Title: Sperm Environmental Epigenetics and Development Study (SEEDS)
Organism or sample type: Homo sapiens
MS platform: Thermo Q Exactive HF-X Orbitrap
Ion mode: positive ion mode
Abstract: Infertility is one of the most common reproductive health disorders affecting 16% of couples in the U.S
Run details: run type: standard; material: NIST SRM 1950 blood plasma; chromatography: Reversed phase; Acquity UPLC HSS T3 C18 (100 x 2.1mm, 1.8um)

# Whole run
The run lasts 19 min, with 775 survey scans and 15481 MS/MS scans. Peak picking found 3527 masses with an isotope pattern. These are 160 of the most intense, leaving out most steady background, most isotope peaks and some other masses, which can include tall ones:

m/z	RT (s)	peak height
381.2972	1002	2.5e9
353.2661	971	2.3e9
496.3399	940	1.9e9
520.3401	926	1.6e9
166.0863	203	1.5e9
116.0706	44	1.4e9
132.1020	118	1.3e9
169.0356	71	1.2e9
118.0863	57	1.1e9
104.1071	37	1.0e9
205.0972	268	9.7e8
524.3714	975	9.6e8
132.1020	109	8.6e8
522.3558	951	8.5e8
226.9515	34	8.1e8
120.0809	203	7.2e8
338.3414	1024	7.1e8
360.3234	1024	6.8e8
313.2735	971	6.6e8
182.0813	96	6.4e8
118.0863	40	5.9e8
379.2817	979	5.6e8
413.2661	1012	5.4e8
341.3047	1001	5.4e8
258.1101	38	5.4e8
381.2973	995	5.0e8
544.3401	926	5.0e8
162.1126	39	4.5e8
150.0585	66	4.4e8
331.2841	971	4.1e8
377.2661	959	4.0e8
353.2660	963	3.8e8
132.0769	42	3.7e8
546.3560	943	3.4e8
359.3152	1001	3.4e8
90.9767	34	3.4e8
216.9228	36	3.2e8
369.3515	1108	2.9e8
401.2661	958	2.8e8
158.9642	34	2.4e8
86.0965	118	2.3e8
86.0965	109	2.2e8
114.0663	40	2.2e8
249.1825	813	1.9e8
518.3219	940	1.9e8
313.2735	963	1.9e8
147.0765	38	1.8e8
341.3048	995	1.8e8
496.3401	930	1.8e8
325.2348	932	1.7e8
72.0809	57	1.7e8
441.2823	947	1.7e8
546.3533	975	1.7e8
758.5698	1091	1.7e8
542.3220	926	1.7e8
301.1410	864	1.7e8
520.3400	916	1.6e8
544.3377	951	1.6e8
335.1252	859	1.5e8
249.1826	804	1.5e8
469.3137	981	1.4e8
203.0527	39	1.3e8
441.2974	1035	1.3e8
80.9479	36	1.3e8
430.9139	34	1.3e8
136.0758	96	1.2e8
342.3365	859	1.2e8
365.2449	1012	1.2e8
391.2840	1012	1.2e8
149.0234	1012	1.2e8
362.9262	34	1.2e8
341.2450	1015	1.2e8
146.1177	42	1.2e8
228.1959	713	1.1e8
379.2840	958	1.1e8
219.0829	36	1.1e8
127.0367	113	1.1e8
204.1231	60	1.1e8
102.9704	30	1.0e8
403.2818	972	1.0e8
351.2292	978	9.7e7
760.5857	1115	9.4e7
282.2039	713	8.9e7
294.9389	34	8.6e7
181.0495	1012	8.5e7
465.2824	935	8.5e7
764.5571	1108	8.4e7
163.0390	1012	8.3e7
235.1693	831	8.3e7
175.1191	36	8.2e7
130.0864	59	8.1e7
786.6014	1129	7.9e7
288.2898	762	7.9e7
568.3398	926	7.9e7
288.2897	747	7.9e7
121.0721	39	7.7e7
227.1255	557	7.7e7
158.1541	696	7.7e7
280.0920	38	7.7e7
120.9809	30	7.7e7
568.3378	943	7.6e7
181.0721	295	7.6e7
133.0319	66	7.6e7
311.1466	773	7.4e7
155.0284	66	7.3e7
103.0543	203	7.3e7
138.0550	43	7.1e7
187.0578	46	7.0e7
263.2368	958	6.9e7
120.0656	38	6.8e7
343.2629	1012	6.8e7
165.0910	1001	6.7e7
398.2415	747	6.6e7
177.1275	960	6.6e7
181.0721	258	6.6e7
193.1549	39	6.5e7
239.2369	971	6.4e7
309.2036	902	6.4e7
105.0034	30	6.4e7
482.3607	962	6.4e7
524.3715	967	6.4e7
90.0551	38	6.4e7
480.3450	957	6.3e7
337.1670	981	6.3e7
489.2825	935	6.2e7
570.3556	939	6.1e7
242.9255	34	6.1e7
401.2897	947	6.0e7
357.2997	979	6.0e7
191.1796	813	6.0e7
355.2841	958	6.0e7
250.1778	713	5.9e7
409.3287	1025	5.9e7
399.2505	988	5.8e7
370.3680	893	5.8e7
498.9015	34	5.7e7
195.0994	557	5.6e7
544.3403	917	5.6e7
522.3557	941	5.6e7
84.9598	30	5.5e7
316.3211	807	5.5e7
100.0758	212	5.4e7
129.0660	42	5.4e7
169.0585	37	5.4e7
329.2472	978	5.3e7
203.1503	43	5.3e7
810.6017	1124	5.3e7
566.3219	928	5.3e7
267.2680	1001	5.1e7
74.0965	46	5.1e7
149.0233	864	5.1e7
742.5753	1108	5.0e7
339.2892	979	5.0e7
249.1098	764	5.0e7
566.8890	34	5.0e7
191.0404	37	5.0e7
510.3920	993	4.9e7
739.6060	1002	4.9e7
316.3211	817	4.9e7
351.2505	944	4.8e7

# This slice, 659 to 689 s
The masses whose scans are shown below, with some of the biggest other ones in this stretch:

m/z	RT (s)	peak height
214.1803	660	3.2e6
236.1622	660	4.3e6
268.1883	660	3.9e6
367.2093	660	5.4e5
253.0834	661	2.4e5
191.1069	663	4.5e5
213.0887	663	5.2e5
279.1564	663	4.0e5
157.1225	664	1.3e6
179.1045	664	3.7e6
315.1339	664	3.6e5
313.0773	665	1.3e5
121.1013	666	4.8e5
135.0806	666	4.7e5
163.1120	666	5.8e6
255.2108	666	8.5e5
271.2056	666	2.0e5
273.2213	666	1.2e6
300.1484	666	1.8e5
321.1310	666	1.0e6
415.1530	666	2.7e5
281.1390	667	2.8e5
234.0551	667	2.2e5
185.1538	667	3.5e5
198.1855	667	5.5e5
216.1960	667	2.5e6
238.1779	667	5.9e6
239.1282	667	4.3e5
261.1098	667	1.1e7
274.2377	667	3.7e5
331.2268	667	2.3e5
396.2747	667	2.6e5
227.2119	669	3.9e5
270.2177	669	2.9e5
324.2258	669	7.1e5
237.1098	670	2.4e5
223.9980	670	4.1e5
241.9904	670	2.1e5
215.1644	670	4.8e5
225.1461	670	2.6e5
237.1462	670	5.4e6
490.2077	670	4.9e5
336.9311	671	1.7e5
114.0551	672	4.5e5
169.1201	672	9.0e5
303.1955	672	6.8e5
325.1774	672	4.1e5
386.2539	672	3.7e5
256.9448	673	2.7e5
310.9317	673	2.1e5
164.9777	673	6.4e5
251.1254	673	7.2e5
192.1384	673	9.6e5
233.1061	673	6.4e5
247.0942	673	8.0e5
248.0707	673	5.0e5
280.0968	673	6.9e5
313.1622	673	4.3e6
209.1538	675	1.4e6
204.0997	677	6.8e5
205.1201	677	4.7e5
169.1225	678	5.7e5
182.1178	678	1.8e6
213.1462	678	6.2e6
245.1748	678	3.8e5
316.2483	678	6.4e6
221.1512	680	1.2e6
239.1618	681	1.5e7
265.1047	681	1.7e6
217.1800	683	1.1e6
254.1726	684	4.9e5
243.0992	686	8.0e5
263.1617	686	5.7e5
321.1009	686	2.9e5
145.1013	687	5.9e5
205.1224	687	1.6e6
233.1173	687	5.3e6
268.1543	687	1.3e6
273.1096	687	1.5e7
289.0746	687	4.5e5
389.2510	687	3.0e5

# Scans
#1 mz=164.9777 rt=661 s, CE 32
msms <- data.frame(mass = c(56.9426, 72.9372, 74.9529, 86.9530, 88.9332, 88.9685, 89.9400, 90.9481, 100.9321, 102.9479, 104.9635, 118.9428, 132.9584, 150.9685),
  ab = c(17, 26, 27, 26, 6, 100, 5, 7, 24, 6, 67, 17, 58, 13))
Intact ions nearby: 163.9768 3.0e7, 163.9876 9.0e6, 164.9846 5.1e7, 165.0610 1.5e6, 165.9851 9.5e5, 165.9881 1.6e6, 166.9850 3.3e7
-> Reads as inorganic or metal-containing ion. (p = 0.80) The spectrum may be mixed.

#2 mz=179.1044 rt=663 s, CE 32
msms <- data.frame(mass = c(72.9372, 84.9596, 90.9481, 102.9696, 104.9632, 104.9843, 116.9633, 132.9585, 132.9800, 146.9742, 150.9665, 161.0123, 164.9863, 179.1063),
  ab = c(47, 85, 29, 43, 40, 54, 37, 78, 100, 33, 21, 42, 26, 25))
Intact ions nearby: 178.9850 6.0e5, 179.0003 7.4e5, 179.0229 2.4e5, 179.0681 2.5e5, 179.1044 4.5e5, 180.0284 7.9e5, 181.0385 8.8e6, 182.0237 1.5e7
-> Best ion formula, uncertain: C9H16NaO2+. This ion alone may not settle the call. Much of the strong signal is not assigned to this ion. The spectrum may be mixed.

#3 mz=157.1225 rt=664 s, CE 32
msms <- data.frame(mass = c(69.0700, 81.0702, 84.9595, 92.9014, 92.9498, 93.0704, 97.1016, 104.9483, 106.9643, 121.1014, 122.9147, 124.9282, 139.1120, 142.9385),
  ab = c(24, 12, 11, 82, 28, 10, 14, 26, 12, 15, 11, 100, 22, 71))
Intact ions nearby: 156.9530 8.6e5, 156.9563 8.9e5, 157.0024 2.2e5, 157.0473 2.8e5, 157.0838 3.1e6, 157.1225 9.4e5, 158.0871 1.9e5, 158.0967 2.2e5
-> Ion C9H17O2+, likely [M+H]+ of C9H16O2; structure open. Much of the strong signal is not assigned to this ion. The spectrum may be mixed.

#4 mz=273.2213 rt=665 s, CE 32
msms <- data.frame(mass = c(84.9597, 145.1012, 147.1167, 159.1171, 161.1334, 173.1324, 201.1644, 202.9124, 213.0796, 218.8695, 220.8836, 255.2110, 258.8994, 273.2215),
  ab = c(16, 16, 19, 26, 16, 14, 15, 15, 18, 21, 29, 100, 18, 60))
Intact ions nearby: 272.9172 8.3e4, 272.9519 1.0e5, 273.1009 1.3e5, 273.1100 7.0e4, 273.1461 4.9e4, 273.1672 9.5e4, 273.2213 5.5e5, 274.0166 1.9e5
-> The ion is C19H29O+. (p = 0.99).
Assigned peaks:
  145.1012 C11H13+
  147.1167 C11H15+
  159.1171 C12H15+
  161.1334 C12H17+
  173.1324 C13H17+
  201.1644 C15H21+ (C4H8O lost)
  255.2110 C19H27+ (H2O lost)
  273.2215 C19H29O+ precursor

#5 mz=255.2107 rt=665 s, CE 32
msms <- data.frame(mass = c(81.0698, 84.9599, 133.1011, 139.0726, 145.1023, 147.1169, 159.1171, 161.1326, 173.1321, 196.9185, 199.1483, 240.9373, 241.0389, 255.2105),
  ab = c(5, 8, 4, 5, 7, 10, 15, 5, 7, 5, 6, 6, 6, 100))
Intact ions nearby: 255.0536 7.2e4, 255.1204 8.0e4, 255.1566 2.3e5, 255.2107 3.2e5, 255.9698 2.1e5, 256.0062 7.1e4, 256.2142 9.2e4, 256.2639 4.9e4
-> Best ion formula, uncertain: C19H27+. (p = 0.80) The spectrum may be mixed.
Structure candidates for C19H30O2 [M+H-2H2O]+, most likely first:
  CC12C=CCC1C1C(O)CC3CC(O)CCC3(C)C1CC2, p=0.07
  CC12CCC3C(CCC4CC(O)CCC43C)C1=CCC2O, p=0.05
  other, p=0.88
Assigned peaks:
  81.0698 C6H9+
  133.1011 C10H13+
  147.1169 C11H15+
  159.1171 C12H15+ (C7H12 lost)
  161.1326 C12H17+ (C7H10 lost)
  173.1321 C13H17+ (C6H10 lost)
  199.1483 C15H19+ (C4H8 lost)
  255.2105 C19H27+ precursor

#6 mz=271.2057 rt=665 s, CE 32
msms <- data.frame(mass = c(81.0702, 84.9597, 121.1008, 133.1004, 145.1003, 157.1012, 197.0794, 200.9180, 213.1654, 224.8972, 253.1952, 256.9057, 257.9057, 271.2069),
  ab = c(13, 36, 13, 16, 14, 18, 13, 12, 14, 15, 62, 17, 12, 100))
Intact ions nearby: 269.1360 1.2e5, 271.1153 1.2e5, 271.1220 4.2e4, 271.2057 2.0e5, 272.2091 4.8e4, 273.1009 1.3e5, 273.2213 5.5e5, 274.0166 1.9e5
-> The ion is C19H27O+.

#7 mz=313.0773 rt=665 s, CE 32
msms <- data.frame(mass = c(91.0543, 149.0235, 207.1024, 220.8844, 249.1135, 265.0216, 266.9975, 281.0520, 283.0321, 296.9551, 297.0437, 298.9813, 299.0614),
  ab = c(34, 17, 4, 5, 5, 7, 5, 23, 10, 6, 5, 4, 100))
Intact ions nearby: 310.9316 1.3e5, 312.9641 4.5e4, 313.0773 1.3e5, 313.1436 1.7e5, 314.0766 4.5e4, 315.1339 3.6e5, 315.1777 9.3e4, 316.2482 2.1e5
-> Fragments with one fitting formula: 91.0543 C7H7+. Commonly read as 91.0543 (benzyl or tropylium), though other structures fit. The spectrum may be mixed.

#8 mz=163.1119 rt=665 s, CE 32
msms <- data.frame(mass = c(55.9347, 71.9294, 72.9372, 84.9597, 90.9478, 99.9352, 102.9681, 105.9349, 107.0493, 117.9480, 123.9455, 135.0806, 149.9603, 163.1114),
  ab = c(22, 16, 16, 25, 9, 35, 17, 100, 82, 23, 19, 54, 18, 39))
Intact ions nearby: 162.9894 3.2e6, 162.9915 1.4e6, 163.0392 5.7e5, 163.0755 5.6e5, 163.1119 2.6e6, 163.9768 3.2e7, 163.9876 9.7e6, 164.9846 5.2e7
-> Reads as inorganic or metal-containing ion. (p = 0.80) The spectrum may be mixed.

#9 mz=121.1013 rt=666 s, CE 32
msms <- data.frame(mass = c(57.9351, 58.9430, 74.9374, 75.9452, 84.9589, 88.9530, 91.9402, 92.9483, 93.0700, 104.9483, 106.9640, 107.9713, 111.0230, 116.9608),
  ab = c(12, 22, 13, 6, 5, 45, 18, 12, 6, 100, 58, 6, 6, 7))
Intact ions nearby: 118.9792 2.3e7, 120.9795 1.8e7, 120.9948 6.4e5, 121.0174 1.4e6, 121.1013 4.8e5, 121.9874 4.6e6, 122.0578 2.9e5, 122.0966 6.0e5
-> The ion is C9H13+. Possibly formed in the source. Much of the strong signal is not assigned to this ion. The spectrum may be mixed.

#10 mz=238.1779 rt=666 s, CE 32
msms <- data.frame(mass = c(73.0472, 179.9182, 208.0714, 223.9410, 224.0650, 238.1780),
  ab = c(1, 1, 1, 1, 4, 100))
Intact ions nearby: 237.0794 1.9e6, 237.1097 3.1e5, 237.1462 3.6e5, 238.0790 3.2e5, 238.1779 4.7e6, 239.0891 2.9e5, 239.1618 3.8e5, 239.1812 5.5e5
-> The ion is C12H25NNaO2+. This ion alone may not settle the call.

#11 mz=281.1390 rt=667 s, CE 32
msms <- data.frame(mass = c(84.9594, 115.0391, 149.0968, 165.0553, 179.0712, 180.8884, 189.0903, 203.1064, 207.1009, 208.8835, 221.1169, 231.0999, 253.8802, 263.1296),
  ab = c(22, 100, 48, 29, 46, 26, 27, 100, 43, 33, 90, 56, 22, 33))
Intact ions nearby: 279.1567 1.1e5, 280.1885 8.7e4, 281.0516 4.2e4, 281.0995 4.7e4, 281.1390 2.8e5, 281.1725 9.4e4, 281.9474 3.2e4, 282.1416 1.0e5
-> Neutral losses: H2O to 263.1296, C2H4O2 to 221.1169, C5H8O4 to 149.0968. Candidate ion formulas, none certain: C15H21O5+, score 0.86. The first would be C15H20O5 as [M+H]+. If C15H21O5+: assigned ions: 221.1169 C13H17O3+, 207.1009 C12H15O3+, 203.1064 C13H15O2+, 189.0903 C12H13O2+, 179.0712 C10H11O3+, 165.0553 C9H9O3+, 149.0968 C10H13O+, 115.0391 C5H7O3+.

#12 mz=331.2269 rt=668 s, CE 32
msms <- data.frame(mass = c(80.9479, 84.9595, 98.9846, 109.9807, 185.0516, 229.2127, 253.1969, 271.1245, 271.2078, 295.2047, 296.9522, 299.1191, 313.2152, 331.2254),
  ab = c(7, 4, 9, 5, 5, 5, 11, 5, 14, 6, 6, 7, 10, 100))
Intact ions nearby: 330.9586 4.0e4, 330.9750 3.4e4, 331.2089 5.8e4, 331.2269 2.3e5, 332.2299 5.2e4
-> Best ion formula, uncertain: C21H31O3+. A better scan would help confirm this.

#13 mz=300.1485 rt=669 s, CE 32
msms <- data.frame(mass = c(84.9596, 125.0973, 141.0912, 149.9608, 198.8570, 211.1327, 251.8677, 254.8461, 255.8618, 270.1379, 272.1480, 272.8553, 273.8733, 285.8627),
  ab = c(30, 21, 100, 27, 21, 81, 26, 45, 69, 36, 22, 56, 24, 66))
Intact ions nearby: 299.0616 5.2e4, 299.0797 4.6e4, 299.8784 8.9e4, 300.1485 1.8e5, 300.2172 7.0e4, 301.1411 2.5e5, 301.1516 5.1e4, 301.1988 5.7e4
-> Neutral losses: CH2O to 270.1379. Fragments with one fitting formula: 141.0912 C8H13O2+.

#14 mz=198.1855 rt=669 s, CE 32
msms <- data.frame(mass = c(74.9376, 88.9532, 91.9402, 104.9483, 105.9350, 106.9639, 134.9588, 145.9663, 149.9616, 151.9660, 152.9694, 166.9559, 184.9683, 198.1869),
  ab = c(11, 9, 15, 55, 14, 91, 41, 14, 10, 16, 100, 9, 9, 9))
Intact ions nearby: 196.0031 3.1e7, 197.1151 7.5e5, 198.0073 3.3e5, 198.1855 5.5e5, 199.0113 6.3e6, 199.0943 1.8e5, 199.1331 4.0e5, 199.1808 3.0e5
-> Reads as inorganic or metal-containing ion. (p = 0.80) The spectrum may be mixed.

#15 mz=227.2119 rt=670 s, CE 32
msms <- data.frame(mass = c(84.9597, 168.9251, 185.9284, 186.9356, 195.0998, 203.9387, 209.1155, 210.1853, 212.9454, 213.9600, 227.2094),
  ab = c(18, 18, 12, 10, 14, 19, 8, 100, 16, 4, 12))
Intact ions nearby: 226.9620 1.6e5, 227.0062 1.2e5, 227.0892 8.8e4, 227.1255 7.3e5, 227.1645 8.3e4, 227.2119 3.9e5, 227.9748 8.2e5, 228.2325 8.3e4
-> Best ion formula, uncertain: C13H27N2O+. (p = 0.82) The spectrum may be mixed.
Assigned peaks:
  210.1853 C13H24NO+ (NH3 lost)
  227.2094 C13H27N2O+ precursor

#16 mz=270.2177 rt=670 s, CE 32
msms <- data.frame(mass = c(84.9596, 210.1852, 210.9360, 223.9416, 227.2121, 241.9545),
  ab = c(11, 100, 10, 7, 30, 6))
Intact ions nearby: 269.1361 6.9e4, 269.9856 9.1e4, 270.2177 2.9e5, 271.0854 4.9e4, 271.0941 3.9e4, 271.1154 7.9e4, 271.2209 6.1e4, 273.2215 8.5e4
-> Neutral losses: HNCO to 227.2121. Candidate ion formulas, none certain: C14H28N3O2+, score 0.33.

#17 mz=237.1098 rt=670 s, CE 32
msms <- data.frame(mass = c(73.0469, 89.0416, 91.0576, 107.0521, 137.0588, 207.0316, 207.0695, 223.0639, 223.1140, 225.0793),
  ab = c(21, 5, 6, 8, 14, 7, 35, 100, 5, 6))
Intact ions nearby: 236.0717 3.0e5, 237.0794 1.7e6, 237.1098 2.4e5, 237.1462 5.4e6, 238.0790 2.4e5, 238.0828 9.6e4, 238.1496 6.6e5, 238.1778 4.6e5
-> Reads as siloxane background ion. (p = 0.95) The spectrum may be mixed.

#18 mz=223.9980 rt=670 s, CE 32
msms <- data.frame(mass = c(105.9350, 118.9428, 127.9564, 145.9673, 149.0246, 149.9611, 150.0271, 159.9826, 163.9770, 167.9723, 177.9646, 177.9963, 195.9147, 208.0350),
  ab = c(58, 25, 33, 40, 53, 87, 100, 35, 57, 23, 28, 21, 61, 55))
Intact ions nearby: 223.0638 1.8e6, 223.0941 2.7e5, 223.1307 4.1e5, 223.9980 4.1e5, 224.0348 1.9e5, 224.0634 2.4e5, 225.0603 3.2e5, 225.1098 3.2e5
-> Reads as inorganic or metal-containing ion. (p = 0.80) The spectrum may be mixed.

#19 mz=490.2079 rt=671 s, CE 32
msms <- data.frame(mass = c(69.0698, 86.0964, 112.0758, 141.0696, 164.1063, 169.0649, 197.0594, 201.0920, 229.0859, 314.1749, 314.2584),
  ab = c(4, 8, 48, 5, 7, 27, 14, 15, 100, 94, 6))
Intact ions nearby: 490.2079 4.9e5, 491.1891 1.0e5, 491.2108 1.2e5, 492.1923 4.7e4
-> Ion C25H32NO9+, likely [M+H]+ of C25H31NO9; structure open. (p = 0.89). Likely class: Organooxygen compounds.
Structure candidates for C25H31NO9 [M+H]+, most likely first:
  COc1cc(C=CC=CC=CC(=O)N2CCCCC2)ccc1OC1OC(C(=O)O)C(O)C(O)C1O (in silico), p=0.15
  other, p=0.85
Assigned peaks:
  69.0698 C5H9+
  86.0964 C5H12N+
  112.0758 C6H10NO+
  141.0696 C11H9+
  164.1063 C10H14NO+
  169.0649 C12H9O+
  197.0594 C13H9O2+
  201.0920 C13H13O2+
  229.0859 C14H13O3+
  314.1749 C19H24NO3+

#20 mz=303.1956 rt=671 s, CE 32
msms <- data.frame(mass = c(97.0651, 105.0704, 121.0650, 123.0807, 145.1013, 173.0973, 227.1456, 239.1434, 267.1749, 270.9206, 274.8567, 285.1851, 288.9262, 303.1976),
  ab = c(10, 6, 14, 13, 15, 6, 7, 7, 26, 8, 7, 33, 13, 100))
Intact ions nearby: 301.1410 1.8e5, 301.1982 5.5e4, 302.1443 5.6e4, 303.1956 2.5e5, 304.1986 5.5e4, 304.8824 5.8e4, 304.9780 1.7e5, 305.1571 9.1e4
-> Neutral losses: H2O to 285.1851, 2 H2O to 267.1749. Candidate ion formulas, none certain: C19H27O3+, score 0.91. The first would be C19H26O3 as [M+H]+. If C19H27O3+: peaks explained: 285.1851 C19H25O2+, 267.1749 C19H23O+, 239.1434 C17H19O+, 145.1013 C11H13+, 123.0807 C8H11O+, 121.0650 C8H9O+, 105.0704 C8H9+, 97.0651 C6H9O+.

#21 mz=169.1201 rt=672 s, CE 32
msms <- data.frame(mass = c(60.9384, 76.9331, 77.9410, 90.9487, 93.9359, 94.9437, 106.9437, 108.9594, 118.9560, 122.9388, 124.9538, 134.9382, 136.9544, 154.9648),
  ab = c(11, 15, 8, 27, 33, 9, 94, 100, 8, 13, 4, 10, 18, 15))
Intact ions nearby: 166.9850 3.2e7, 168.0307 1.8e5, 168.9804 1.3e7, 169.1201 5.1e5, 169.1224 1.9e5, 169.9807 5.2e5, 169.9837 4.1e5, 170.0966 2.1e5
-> Reads as inorganic or metal-containing ion. (p = 0.80) The spectrum may be mixed.

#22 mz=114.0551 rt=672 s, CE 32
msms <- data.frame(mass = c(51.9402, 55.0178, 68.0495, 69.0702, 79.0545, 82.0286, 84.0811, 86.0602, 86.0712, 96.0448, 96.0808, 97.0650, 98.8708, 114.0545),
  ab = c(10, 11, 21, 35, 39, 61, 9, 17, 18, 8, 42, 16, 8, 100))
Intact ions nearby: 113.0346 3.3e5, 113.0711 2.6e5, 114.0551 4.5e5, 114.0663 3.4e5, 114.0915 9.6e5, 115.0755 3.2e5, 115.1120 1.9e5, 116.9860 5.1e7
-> Ion C5H8NO2+, likely [M+H]+ of C5H7NO2; structure open. The spectrum may be mixed.

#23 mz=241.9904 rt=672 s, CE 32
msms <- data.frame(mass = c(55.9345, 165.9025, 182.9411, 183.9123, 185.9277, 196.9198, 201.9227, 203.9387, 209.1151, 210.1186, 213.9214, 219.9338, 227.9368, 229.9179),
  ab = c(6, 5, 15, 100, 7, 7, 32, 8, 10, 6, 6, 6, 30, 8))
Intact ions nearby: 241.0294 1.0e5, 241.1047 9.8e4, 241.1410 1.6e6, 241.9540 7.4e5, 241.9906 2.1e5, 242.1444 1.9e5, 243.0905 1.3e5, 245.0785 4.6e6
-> Reads as inorganic or metal-containing ion. (p = 0.80) The spectrum may be mixed.

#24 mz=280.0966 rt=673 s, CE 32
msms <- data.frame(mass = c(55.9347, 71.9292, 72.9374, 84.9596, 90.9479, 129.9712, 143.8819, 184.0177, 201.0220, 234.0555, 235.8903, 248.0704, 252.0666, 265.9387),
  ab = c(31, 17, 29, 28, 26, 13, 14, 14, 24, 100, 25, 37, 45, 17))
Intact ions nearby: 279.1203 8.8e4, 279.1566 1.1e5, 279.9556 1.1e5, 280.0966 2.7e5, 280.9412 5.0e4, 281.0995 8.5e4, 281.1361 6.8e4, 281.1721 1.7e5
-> Likely iron adduct ion: FeC10H24O5+. (p = 0.78)

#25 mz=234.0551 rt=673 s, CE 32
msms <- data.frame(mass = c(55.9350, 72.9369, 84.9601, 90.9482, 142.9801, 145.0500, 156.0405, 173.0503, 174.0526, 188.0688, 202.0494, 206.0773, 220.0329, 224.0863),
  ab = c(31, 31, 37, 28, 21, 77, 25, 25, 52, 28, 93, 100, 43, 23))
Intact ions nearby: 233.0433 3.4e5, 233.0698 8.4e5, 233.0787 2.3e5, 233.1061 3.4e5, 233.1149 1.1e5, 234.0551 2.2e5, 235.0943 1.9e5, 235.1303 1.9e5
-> Fragments with one fitting formula: 145.0500 C6H9O4+.

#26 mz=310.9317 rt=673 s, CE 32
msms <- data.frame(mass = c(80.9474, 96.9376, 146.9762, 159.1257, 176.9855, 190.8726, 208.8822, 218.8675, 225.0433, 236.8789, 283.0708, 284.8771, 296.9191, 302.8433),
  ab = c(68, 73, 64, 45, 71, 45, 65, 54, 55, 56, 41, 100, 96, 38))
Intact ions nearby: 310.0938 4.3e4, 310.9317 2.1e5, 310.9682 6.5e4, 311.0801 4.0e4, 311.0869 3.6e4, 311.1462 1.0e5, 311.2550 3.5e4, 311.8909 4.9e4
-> Reads as inorganic or metal-containing ion. (p = 0.65) The spectrum may be mixed.

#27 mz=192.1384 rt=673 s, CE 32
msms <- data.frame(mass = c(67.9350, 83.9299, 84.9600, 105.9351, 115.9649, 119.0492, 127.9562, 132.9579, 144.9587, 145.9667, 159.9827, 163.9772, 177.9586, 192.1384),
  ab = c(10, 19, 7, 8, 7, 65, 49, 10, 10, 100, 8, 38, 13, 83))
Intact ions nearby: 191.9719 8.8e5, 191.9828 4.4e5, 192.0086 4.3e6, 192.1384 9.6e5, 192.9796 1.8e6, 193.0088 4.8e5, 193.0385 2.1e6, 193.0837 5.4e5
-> The ion is C12H18NO+. Much of the strong signal is not assigned to this ion. The spectrum may be mixed.

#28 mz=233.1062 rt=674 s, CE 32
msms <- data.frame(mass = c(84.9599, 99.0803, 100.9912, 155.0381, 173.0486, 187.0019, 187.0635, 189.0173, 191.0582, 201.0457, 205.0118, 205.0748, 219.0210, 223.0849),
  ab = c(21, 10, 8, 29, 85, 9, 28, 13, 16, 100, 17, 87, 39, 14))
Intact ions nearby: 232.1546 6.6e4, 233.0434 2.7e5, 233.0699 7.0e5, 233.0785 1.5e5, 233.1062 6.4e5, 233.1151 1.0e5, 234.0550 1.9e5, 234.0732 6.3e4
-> Neutral losses: C2H4 to 205.0748. Fragments with one fitting formula: 99.0803 C6H11O+. The spectrum may be mixed.

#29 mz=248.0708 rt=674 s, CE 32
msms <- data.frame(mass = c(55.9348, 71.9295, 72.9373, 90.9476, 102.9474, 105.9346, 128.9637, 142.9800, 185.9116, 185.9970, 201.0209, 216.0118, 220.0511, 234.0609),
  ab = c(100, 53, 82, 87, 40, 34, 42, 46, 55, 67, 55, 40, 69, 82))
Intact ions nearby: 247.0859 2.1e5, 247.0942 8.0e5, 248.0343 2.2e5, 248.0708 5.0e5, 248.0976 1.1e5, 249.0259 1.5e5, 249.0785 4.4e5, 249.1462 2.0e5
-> Likely iron adduct ion: FeC10H19NONa+. (p = 0.90) The spectrum may be mixed.

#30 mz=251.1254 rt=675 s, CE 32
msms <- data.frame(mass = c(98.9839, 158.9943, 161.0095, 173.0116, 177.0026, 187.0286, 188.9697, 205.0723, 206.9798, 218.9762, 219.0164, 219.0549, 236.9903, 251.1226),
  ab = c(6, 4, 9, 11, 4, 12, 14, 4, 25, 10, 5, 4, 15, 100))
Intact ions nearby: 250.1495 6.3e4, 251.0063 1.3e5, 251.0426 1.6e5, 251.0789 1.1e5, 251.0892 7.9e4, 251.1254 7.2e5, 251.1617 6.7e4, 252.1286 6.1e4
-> Unassigned.

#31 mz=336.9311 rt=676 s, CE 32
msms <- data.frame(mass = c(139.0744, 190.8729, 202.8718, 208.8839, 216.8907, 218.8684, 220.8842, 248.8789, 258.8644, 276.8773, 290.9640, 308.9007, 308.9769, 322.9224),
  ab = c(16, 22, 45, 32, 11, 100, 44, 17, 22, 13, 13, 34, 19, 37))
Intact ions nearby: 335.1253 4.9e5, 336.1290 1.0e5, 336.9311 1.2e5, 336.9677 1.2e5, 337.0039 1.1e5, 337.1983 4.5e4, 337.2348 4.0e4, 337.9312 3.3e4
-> Reads as inorganic or metal-containing ion. (p = 0.80) The spectrum may be mixed.

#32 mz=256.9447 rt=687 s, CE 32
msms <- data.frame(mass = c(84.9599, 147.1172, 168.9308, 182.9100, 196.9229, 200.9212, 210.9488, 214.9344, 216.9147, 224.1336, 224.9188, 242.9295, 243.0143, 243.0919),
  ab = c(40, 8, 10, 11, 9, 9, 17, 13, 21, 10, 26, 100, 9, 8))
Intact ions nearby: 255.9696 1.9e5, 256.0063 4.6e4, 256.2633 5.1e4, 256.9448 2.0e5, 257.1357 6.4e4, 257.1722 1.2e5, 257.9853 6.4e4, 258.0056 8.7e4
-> Reads as inorganic or metal-containing ion. (p = 0.80) The spectrum may be mixed.

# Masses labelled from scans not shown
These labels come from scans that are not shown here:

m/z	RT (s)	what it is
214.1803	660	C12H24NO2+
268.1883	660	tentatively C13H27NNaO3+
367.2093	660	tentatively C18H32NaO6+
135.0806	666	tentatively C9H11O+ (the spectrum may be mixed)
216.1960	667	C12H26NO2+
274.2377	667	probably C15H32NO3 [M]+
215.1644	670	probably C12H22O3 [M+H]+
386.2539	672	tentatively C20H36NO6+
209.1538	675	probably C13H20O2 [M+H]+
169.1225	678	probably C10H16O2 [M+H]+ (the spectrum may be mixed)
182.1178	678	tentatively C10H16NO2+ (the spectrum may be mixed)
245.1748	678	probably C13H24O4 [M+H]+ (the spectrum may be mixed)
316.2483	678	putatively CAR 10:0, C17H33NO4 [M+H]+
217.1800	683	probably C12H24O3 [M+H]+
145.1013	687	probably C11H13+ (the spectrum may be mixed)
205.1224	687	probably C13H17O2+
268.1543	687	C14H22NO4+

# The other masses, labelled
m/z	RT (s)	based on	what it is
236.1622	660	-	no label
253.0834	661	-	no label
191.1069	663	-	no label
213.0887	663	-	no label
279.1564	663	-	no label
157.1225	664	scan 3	probably C9H16O2 [M+H]+ (the spectrum may be mixed)
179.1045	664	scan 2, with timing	probably [M+Na]+ of the molecule that gives 157.1225 (C9H16O2)
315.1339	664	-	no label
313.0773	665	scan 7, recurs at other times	no label (perhaps background, or a peak's tail)
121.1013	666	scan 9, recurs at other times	probably C9H13+ (the spectrum may be mixed) (perhaps background, or a peak's tail)
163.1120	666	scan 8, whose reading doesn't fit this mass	no label
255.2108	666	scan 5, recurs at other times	tentatively C19H27+ (the spectrum may be mixed) (perhaps background, or a peak's tail)
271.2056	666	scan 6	probably C19H27O+
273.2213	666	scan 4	C19H29O+
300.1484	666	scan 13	no label
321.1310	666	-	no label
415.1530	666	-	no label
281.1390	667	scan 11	no label
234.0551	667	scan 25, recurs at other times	no label (perhaps background, or a peak's tail)
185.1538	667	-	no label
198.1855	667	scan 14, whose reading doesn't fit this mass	no label
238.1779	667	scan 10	probably C12H25NNaO2+
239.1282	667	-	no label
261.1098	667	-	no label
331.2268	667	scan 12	tentatively C21H31O3+
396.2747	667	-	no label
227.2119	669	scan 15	tentatively C13H27N2O+ (the spectrum may be mixed)
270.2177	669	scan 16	no label
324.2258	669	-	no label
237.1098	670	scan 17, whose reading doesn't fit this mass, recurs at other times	no label (perhaps background, or a peak's tail)
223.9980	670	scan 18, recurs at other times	probably an inorganic or metal-containing ion (perhaps background, or a peak's tail)
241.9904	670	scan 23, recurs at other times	probably an inorganic or metal-containing ion (perhaps background, or a peak's tail)
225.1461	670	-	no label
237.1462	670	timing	probably [M+Na]+ of the molecule that gives 215.1644 (C12H22O3)
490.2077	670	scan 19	probably C25H31NO9 [M+H]+
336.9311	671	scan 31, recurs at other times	probably an inorganic or metal-containing ion (perhaps background, or a peak's tail)
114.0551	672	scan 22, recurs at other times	probably C5H7NO2 [M+H]+ (the spectrum may be mixed) (perhaps background, or a peak's tail)
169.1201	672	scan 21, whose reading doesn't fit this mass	no label
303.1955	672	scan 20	no label
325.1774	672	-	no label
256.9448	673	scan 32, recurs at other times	probably an inorganic or metal-containing ion (perhaps background, or a peak's tail)
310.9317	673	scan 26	probably an inorganic or metal-containing ion
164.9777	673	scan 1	probably an inorganic or metal-containing ion
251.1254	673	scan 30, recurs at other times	no label (perhaps background, or a peak's tail)
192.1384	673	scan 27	probably C12H18NO+ (the spectrum may be mixed)
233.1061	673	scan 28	no label
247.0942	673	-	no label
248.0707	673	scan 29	probably an iron adduct ion
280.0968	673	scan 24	probably an iron adduct ion
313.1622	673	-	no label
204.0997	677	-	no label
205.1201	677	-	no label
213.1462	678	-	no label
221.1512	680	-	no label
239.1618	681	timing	probably [M+Na]+ of the molecule that gives 217.1800 (C12H24O3)
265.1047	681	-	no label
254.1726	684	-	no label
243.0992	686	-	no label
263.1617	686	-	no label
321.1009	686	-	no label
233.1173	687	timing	probably [M+H-H2O]+ of the molecule that gives 268.1543 (C14H18O4)
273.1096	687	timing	probably [M+Na]+ of the molecule that gives 268.1543 (C14H18O4)
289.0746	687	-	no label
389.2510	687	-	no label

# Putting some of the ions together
- At 664 s, 2 masses probably come from one molecule, C9H16O2: 157.1225 [M+H]+ and 179.1045 [M+Na]+.
- At 670 s, 2 masses probably come from one molecule, C12H22O3: 215.1644 [M+H]+ and 237.1462 [M+Na]+.
- At 683 s, 2 masses probably come from one molecule, C12H24O3: 217.1800 [M+H]+ and 239.1618 [M+Na]+.
- At 687 s, 3 masses probably come from one molecule, C14H18O4: 268.1543 [M+NH4]+, 273.1096 [M+Na]+ and 233.1173 [M+H-H2O]+.